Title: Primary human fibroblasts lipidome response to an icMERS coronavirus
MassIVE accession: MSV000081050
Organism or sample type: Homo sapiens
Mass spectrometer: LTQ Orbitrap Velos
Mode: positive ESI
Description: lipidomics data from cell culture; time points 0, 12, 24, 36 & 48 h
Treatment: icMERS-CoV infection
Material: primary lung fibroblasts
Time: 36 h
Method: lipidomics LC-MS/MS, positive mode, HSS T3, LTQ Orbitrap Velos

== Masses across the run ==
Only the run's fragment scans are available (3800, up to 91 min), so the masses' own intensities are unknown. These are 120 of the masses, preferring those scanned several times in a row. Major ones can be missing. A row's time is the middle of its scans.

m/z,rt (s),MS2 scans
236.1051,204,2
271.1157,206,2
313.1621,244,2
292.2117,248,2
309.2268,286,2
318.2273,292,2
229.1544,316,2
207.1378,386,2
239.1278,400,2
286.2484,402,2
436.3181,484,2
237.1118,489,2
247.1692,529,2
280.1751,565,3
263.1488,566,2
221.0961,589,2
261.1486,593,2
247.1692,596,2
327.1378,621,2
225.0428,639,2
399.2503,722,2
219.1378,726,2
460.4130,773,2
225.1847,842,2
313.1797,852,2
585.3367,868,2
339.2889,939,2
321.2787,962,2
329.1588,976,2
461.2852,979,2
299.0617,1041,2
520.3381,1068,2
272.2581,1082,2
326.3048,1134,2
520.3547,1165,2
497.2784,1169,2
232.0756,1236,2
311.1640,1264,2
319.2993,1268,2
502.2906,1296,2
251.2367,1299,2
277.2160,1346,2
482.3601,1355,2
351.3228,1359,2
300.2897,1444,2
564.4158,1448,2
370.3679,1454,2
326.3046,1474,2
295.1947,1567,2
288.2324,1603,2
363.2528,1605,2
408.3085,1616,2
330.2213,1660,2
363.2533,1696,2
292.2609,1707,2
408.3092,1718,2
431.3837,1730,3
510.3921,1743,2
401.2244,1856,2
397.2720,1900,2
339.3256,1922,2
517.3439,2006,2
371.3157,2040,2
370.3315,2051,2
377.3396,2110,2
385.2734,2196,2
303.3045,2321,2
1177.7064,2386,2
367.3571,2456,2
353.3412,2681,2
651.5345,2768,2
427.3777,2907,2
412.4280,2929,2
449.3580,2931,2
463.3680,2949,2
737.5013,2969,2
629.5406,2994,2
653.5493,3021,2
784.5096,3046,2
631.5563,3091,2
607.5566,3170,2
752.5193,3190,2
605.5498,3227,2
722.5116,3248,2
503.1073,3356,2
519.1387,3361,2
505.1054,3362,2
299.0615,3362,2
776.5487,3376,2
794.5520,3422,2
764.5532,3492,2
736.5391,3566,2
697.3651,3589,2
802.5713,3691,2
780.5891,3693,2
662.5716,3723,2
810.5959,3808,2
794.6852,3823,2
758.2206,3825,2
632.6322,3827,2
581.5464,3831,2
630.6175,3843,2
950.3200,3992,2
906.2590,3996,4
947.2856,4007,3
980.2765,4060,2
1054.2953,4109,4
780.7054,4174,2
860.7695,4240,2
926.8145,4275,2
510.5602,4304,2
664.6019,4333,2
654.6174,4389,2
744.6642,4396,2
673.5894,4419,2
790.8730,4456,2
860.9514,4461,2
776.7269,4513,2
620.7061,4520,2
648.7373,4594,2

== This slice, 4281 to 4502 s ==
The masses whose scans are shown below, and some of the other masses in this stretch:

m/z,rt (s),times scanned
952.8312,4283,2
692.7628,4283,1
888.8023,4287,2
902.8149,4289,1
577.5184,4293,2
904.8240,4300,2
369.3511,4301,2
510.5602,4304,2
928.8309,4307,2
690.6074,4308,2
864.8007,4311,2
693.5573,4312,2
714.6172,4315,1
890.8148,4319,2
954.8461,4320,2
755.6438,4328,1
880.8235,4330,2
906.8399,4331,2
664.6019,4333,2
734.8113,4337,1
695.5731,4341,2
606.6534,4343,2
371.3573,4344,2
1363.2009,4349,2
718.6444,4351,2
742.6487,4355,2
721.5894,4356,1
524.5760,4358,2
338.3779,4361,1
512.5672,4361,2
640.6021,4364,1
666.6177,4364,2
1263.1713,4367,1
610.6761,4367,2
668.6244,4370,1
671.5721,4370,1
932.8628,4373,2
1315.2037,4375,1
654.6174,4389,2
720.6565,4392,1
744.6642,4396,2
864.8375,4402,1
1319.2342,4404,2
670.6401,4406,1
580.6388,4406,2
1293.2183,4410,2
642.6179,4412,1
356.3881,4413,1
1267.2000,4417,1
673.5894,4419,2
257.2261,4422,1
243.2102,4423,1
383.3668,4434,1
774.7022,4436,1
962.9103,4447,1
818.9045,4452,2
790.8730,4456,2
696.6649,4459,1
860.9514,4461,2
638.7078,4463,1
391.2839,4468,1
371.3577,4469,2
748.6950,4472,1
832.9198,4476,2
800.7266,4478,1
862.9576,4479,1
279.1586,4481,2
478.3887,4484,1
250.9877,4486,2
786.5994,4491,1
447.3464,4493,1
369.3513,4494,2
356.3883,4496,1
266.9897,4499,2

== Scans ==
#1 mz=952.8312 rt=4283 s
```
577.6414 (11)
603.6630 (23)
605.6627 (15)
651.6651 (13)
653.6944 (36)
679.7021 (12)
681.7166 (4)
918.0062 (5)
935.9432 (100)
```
Best ion formula, uncertain: C61H110NO6+.

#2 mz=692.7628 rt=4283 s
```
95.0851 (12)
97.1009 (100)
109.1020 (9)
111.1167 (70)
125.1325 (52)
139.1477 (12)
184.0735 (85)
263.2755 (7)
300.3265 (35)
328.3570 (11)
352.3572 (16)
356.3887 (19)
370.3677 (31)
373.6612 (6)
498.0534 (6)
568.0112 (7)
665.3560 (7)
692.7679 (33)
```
By mass alone: 139.1477 C10H19+, 125.1325 C9H17+, 111.1167 C8H15+, 97.1009 C7H13+, 95.0851 C7H11+. Formula: undetermined. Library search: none.

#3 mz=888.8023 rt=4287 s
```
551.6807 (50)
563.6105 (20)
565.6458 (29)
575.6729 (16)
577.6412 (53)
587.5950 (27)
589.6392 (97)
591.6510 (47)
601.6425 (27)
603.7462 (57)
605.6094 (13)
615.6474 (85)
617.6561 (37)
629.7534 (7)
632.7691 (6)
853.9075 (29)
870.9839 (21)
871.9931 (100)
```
Composition C56H106NO6+; not identified further. This scan alone may not settle the call.

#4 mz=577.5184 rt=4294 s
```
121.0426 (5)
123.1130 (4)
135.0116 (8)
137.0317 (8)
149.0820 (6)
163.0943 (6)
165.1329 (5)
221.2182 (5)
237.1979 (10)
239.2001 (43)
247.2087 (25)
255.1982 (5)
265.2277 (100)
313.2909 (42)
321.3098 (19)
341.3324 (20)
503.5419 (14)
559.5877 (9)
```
Composition C37H69O4+; not identified further. This scan alone may not settle the call.

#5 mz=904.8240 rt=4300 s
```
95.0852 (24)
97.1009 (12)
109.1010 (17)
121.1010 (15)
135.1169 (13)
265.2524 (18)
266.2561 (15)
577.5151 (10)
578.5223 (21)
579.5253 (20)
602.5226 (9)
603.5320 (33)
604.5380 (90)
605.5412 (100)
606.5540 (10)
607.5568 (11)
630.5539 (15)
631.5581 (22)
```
Best ion formula, uncertain: C57H108NO6+. The selected precursor is its M+2 isotope peak.

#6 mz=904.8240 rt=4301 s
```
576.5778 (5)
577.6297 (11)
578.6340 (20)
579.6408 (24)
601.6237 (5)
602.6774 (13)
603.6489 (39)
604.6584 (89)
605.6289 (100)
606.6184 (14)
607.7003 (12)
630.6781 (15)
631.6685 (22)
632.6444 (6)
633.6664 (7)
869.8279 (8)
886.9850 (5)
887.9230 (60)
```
Best ion formula, uncertain: C57H108NO6+. The selected precursor is its M+2 isotope peak.

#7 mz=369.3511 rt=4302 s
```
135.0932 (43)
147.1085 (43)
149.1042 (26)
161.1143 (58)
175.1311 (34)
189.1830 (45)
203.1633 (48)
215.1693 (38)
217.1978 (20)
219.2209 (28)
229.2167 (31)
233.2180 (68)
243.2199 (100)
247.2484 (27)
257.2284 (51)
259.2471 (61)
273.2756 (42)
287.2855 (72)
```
Composition C27H45+; not identified further. This scan alone may not settle the call. Much of the strong signal is not assigned to this ion.

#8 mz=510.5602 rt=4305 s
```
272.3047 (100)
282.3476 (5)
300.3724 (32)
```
Composition C34H72NO+; not identified further. This scan alone may not settle the call. Much of the strong signal is not assigned to this ion.

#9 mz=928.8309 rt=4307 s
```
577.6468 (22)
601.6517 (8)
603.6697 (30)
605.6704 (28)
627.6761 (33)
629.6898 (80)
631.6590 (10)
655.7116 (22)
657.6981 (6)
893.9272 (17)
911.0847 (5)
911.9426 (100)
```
Best ion formula, uncertain: C59H110NO6+. This scan alone may not settle the call.

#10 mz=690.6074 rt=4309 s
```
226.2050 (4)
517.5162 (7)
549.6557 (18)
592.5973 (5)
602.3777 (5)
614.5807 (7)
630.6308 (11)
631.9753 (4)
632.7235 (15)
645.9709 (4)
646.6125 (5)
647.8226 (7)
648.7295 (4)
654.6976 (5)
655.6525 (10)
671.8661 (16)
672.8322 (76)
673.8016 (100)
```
Reads as inorganic or metal-containing ion.

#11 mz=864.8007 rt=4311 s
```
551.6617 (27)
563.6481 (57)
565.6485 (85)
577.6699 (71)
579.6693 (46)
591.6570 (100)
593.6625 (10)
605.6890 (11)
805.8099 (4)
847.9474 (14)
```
Best ion formula, uncertain: C54H106NO6+. This scan alone may not settle the call.

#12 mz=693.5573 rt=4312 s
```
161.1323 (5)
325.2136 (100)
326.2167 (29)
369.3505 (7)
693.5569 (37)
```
Likely the lipid CE 20:5 (C47H74O2, [M+Na]+).
Fragment ions: 161.1323: C12H17+; 325.2136: C20H30NaO2+; 369.3505: C27H45+; 693.5569: C47H74NaO2+ (precursor)

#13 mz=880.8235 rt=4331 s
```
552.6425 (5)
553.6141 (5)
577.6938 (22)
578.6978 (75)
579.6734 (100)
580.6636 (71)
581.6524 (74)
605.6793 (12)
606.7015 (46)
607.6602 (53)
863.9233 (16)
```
Best ion formula, uncertain: C55H108NO6+. The selected precursor is its M+2 isotope peak.

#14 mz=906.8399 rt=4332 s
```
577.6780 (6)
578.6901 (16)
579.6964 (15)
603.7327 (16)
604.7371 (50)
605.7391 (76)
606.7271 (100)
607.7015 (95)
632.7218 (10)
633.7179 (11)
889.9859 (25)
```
Composition C57H110NO6+; not identified further. The selected precursor is its M+2 isotope peak.

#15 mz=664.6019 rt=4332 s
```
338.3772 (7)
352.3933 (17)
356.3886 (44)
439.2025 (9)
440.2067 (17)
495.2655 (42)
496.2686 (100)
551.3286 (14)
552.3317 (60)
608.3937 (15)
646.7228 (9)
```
Best ion formula, uncertain: C45H78NO2+. This scan alone may not settle the call.

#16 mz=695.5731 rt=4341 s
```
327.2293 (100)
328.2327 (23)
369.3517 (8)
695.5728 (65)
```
Likely the lipid CE 20:4 (C47H76O2, [M+Na]+).
Fragment ions: 327.2293: C20H32NaO2+; 369.3517: C27H45+; 695.5728: C47H76NaO2+ (precursor)

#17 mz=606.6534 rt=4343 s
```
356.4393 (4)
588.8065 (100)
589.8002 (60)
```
Reads as inorganic or metal-containing ion. This scan alone may not settle the call.

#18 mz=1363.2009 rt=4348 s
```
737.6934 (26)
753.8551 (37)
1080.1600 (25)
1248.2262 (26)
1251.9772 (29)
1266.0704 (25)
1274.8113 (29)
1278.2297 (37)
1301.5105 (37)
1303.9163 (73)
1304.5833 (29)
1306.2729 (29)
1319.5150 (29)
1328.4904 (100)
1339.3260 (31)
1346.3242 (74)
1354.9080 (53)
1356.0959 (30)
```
Best ion formula, uncertain: C94H156NO4+. Another ion of the same compound would help confirm this. Much of the strong signal is not assigned to this ion.

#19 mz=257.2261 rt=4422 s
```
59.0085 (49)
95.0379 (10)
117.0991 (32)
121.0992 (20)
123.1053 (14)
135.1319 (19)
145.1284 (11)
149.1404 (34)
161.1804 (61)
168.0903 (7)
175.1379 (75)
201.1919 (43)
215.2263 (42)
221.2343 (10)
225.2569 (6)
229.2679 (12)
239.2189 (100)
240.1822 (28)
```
Composition C19H29+; not identified further. This scan alone may not settle the call. Much of the strong signal is not assigned to this ion.

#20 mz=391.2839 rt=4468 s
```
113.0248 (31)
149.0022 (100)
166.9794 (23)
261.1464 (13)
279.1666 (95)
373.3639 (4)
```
Best ion formula, uncertain: C24H39O4+. This scan alone may not settle the call. Much of the strong signal is not assigned to this ion.

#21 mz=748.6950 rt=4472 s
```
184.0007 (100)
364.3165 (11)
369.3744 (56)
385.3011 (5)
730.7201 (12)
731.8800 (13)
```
Best ion formula, uncertain: C51H90NO2+. This scan alone may not settle the call. Much of the strong signal is not assigned to this ion.

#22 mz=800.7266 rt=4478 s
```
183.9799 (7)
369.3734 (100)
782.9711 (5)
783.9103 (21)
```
Likely the lipid CE 28:5 (C55H90O2, [M+NH4]+). This scan alone may not settle the call.
Fragment ions: 369.3734: C24H49O2+

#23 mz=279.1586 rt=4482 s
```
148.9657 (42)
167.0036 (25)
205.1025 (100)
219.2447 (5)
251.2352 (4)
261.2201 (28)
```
Composition C16H23O4+; not identified further. This scan alone may not settle the call.

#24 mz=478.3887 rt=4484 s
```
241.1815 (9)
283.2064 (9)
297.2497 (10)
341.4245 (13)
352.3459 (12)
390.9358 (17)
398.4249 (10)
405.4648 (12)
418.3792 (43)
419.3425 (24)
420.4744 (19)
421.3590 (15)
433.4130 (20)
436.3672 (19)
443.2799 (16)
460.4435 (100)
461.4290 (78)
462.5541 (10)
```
Best ion formula, uncertain: C29H52NO4+. Much of the strong signal is not assigned to this ion.

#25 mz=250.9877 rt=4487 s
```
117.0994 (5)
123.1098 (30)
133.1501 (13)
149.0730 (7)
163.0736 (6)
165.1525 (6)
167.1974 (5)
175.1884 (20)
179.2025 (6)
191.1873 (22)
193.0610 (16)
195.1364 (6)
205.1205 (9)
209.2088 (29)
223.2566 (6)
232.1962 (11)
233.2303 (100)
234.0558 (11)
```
Reads as inorganic or metal-containing ion. This scan alone may not settle the call.

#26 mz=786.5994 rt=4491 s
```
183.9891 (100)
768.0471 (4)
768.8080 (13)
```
Best ion formula, uncertain: C44H85NO8P+.

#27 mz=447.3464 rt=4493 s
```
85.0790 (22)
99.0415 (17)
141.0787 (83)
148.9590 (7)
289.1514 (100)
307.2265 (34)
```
Likely formula C28H46O4 ([M+H]+, ion C28H47O4+). Much of the strong signal is not assigned to this ion.

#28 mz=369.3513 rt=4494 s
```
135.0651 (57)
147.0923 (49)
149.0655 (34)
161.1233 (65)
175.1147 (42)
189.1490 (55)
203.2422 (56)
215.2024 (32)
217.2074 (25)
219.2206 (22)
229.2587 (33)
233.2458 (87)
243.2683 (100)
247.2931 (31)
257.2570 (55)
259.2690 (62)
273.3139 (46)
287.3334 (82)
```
Composition C27H45+; not identified further. This scan alone may not settle the call. Much of the strong signal is not assigned to this ion.

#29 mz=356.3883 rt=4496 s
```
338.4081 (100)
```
Composition C23H50NO+; not identified further. This scan alone may not settle the call.

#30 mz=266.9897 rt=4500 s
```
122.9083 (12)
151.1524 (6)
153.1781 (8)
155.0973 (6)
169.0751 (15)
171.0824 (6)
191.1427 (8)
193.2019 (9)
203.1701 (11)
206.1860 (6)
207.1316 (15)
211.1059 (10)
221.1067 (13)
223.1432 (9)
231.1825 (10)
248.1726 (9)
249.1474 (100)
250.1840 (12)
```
Reads as inorganic or metal-containing ion. This scan alone may not settle the call.

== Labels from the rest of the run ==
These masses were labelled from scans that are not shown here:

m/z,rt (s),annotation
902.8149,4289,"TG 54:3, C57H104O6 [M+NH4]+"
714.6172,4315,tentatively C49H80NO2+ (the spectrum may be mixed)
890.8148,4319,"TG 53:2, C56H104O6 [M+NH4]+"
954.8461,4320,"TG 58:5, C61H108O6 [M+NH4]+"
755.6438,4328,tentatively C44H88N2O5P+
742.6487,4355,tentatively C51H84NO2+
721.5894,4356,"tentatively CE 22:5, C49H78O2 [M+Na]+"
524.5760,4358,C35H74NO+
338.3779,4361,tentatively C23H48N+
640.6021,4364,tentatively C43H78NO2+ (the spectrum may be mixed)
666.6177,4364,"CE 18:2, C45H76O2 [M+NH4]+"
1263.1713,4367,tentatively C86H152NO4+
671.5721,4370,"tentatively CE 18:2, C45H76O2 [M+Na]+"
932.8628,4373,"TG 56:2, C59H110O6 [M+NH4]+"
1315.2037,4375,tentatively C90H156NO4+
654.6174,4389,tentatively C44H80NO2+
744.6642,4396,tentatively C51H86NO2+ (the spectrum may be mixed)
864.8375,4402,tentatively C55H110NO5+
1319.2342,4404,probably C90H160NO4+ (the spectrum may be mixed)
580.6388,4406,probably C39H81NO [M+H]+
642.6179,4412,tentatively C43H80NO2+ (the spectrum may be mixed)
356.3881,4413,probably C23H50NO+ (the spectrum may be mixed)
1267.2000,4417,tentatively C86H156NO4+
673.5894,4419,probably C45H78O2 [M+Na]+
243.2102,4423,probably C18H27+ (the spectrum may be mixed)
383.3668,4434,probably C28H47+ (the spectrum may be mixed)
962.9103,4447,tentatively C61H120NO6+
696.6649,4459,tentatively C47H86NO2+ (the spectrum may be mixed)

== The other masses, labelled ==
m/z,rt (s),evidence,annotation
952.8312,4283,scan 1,tentatively C61H110NO6+
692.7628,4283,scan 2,unknown
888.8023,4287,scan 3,probably C56H106NO6+
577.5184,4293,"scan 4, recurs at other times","probably C37H69O4+ (perhaps background, or a peak's tail)"
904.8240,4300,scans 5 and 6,perhaps an isotope peak of C57H108NO6+
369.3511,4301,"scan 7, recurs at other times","probably C27H45+ (the spectrum may be mixed) (perhaps background, or a peak's tail)"
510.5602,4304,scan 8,probably C34H72NO+ (the spectrum may be mixed)
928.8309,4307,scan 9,tentatively C59H110NO6+
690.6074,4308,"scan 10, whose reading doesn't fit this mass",unknown
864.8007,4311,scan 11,tentatively C54H106NO6+
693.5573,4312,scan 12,"likely CE 20:5, C47H74O2 [M+Na]+"
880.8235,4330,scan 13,perhaps an isotope peak of C55H108NO6+
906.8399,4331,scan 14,perhaps an isotope peak of C57H110NO6+
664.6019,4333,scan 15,tentatively C45H78NO2+
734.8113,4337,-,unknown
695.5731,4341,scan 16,"likely CE 20:4, C47H76O2 [M+Na]+"
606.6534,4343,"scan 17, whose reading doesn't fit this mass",unknown
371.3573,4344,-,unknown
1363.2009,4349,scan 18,tentatively C94H156NO4+ (the spectrum may be mixed)
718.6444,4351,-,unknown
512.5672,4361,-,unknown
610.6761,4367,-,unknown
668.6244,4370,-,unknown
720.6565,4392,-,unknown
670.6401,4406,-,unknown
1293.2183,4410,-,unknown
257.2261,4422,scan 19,probably C19H29+ (the spectrum may be mixed)
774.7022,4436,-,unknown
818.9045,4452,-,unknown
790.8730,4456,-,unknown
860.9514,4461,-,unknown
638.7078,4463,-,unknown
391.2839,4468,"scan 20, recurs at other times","tentatively C24H39O4+ (the spectrum may be mixed) (perhaps background, or a peak's tail)"
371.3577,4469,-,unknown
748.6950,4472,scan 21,tentatively C51H90NO2+ (the spectrum may be mixed)
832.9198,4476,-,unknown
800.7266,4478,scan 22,"likely CE 28:5, C55H90O2 [M+NH4]+"
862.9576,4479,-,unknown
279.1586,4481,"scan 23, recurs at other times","probably C16H23O4+ (perhaps background, or a peak's tail)"
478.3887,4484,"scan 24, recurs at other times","tentatively C29H52NO4+ (the spectrum may be mixed) (perhaps background, or a peak's tail)"
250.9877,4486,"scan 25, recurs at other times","probably an inorganic or metal-containing ion (perhaps background, or a peak's tail)"
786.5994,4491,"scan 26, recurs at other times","tentatively C44H85NO8P+ (perhaps background, or a peak's tail)"
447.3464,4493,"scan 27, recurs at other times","probably C28H46O4 [M+H]+ (the spectrum may be mixed) (perhaps background, or a peak's tail)"
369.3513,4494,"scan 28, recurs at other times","probably C27H45+ (the spectrum may be mixed) (perhaps background, or a peak's tail)"
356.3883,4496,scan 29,probably C23H50NO+
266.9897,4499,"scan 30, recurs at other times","probably an inorganic or metal-containing ion (perhaps background, or a peak's tail)"